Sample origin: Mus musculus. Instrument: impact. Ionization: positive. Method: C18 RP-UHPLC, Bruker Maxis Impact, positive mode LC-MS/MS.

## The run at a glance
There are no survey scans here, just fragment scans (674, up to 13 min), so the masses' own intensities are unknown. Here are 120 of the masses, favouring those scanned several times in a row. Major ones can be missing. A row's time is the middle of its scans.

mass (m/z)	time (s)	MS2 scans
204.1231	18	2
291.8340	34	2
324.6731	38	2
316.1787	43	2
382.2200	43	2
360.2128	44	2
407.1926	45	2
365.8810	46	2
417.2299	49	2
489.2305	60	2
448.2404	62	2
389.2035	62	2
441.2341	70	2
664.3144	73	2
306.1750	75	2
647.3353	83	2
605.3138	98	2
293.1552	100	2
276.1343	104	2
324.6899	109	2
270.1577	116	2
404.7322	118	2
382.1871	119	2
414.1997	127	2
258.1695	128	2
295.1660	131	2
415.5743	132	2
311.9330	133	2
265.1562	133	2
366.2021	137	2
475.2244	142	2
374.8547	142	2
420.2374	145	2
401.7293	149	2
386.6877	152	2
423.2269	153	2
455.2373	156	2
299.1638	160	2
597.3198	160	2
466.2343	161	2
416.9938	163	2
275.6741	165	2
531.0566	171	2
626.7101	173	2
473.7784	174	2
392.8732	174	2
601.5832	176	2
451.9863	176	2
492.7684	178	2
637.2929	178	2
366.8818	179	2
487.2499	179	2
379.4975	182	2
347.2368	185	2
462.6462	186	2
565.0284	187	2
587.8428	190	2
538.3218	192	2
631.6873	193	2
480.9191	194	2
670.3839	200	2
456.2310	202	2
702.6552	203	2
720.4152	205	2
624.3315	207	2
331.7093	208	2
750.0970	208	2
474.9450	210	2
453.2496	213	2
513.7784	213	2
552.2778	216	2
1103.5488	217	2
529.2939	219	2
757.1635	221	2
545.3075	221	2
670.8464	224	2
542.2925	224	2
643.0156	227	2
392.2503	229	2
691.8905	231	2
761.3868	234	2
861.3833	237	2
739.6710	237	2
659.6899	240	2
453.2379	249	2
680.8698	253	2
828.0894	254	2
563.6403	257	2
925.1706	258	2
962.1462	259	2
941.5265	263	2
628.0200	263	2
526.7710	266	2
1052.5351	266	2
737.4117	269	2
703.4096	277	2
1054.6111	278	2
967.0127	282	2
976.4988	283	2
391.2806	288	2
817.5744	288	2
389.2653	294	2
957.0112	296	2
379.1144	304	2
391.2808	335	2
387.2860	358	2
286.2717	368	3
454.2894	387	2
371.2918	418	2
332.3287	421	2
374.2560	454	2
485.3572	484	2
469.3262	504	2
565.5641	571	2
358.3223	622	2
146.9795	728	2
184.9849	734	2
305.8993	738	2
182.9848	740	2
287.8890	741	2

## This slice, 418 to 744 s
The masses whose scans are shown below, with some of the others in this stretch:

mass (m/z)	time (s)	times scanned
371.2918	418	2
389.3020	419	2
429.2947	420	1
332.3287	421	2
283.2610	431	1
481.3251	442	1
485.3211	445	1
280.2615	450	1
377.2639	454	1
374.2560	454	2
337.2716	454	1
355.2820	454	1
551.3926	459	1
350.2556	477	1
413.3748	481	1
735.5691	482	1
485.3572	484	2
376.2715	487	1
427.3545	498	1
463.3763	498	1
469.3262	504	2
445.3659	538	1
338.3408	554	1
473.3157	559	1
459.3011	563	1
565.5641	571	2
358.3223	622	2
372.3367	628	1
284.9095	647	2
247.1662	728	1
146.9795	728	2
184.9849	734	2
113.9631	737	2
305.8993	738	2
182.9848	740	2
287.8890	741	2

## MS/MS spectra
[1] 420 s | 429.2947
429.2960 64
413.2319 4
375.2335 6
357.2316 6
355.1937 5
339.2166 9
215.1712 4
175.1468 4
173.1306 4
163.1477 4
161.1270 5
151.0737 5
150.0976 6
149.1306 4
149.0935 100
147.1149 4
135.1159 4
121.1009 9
Composition C25H42NaO4+; not identified further. Another ion of the same compound would help confirm this.

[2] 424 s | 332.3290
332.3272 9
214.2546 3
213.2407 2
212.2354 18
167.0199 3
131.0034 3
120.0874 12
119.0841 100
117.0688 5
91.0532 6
[M]+ of C23H42N; a weak lead is dodecyl-[(4-ethylphenyl)methyl]-dimethylazanium, CCCCCCCCCCCC[N+](C)(C)Cc1ccc(CC)cc1 or something close to it.
Annotated peaks: 332.3272 C23H42N+ (precursor) | 212.2354 C14H30N+ | 119.0841 C9H11+ | 117.0688 C9H9+ | 91.0532 C7H7+

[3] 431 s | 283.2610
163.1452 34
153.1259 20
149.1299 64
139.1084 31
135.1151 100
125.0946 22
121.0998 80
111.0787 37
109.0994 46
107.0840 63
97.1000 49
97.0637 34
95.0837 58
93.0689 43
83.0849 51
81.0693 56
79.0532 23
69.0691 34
Ion C18H35O2+, likely [M+H]+ of C18H34O2; structure open. Class: Fatty Acyls.
Annotated peaks: 153.1259 C10H17O+ | 135.1151 C10H15+ | 125.0946 C8H13O+ | 121.0998 C9H13+ | 111.0787 C7H11O+ | 109.0994 C8H13+ | 107.0840 C8H11+ | 97.1000 C7H13+ | 97.0637 C6H9O+ | 95.0837 C7H11+ | 93.0689 C7H9+ | 83.0849 C6H11+ | 81.0693 C6H9+ | 79.0532 C6H7+ | 69.0691 C5H9+

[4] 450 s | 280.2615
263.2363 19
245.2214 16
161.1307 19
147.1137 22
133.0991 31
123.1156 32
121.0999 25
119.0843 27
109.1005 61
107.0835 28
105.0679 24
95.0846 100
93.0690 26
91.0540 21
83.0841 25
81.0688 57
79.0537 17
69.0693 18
Tentatively the lipid FA 18:2 amide (C18H33NO, [M+H]+).
Annotated peaks: 133.0991 C10H13+ | 123.1156 C9H15+ | 121.0999 C9H13+ | 119.0843 C9H11+ | 109.1005 C8H13+ | 107.0835 C8H11+ | 105.0679 C8H9+ | 95.0846 C7H11+ | 93.0690 C7H9+ | 91.0540 C7H7+ | 83.0841 C6H11+ | 81.0688 C6H9+ | 79.0537 C6H7+ | 69.0693 C5H9+

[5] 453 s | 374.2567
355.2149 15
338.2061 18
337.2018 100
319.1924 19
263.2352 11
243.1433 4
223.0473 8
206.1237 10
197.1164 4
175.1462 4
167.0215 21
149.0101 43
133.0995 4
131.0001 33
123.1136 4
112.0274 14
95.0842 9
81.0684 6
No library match. Formula: undetermined. Fragments with one fitting formula: 95.0842 C7H11+, 81.0684 C6H9+.

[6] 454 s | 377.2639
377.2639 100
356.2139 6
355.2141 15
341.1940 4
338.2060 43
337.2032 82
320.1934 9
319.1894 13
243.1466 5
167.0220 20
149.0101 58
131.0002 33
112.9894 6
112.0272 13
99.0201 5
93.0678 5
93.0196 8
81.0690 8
Composition C21H38NaO4+; not identified further. Another ion of the same compound would help confirm this. Much of the strong signal is not assigned to this ion.

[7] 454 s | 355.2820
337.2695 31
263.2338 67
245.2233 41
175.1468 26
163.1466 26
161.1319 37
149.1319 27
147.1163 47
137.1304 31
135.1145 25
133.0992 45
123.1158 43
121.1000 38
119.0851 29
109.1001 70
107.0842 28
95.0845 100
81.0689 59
Ion C21H39O4+, likely [M+H]+ of C21H38O4; structure open.
Annotated peaks: 337.2695 C21H37O3+ loss of H2O | 263.2338 C18H31O+ loss of C3H8O3 | 245.2233 C18H29+ | 175.1468 C13H19+ | 163.1466 C12H19+ | 161.1319 C12H17+ | 149.1319 C11H17+ | 147.1163 C11H15+ | 137.1304 C10H17+ | 135.1145 C10H15+ | 133.0992 C10H13+ | 123.1158 C9H15+ | 121.1000 C9H13+ | 119.0851 C9H11+ | 109.1001 C8H13+ | 107.0842 C8H11+ | 95.0845 C7H11+ | 81.0689 C6H9+

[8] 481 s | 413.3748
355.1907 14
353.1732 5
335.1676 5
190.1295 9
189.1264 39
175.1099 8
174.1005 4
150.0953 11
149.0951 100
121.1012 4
[M+H-H2O]+ of C29H50O2; a weak lead is alpha-Tocopherol, Cc1c(C)c2c(c(C)c1O)CCC(C)(CCCC(C)CCCC(C)CCCC(C)C)O2 or something close to it. Class: Prenol lipids.
Annotated peaks: 189.1264 C13H17O+ | 175.1099 C12H15O+ | 149.0951 C10H13O+

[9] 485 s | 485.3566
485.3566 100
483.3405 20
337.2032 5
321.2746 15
Best ion formula, uncertain: C29H50NaO4+.

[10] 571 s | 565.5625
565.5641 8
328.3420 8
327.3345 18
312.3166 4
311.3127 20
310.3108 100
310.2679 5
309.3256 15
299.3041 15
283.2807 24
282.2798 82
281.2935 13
Best ion formula, uncertain: C36H73N2O2+. This spectrum alone may not be enough to confirm it.

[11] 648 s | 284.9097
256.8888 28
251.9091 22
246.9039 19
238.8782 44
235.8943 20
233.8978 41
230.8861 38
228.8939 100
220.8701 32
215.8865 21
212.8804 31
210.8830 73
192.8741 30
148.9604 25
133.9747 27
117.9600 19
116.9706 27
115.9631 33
Likely inorganic or metal-containing ion.

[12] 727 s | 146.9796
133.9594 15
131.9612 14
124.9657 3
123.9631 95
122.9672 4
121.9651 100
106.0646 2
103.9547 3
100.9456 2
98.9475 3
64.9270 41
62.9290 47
Likely inorganic or metal-containing ion.

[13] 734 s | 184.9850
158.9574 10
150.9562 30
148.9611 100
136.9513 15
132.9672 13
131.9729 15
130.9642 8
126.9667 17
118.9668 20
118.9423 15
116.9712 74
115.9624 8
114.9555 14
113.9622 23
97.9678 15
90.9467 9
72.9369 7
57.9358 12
Likely inorganic or metal-containing ion.

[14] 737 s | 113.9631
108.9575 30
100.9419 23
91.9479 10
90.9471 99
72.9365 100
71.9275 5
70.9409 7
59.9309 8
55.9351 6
Likely inorganic or metal-containing ion.

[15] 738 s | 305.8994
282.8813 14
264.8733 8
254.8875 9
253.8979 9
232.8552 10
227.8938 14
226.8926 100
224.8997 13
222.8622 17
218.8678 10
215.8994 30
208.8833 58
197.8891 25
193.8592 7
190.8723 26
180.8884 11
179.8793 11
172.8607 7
Likely inorganic or metal-containing ion.

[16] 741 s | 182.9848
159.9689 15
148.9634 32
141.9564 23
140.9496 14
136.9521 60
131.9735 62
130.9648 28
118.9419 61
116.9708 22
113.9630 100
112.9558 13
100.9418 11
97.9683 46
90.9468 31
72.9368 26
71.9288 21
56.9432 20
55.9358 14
Likely inorganic or metal-containing ion.

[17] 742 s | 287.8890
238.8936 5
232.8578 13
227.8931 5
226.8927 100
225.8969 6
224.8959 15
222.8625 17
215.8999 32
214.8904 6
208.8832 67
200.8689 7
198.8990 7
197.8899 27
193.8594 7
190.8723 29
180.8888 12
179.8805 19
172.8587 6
Likely inorganic or metal-containing ion.

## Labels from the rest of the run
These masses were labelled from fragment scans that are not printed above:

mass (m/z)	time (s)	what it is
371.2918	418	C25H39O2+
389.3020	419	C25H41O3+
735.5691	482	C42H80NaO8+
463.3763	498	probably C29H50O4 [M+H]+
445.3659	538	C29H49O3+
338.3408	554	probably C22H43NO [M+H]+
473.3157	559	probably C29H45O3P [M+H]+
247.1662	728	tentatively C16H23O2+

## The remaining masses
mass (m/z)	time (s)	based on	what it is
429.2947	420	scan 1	probably C25H42NaO4+
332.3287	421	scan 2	tentatively dodecyl-[(4-ethylphenyl)methyl]-dimethylazanium or an isomer, C23H42N [M]+, usually a lab contaminant
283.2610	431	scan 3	probably C18H34O2 [M+H]+
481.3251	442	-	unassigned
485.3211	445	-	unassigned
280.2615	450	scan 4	tentatively FA 18:2 amide, C18H33NO [M+H]+
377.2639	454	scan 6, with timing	probably [M+Na]+ of the molecule that gives 355.2820 (C21H38O4)
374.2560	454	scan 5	unassigned
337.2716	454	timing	probably [M+H-H2O]+ of the molecule that gives 355.2820 (C21H38O4)
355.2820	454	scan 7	probably C21H38O4 [M+H]+
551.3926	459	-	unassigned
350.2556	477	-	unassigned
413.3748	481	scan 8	tentatively alpha-Tocopherol or an isomer, C29H50O2 [M+H-H2O]+
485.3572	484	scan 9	tentatively C29H50NaO4+
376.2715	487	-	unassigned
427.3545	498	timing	probably [M+H-2H2O]+ of the molecule that gives 463.3763 (C29H50O4)
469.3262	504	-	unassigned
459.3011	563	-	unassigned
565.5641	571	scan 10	tentatively C36H73N2O2+
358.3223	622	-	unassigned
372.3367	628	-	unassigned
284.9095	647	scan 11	probably an inorganic or metal-containing ion
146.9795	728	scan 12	probably an inorganic or metal-containing ion
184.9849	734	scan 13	probably an inorganic or metal-containing ion
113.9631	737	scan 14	probably an inorganic or metal-containing ion
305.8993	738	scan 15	probably an inorganic or metal-containing ion
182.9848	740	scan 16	probably an inorganic or metal-containing ion
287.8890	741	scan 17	probably an inorganic or metal-containing ion

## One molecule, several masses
- At 454 s, 3 masses probably come from one molecule, C21H38O4: 355.2820 [M+H]+, 377.2639 [M+Na]+ and 337.2716 [M+H-H2O]+.
- At 498 s, 2 masses probably come from one molecule, C29H50O4: 463.3763 [M+H]+ and 427.3545 [M+H-2H2O]+.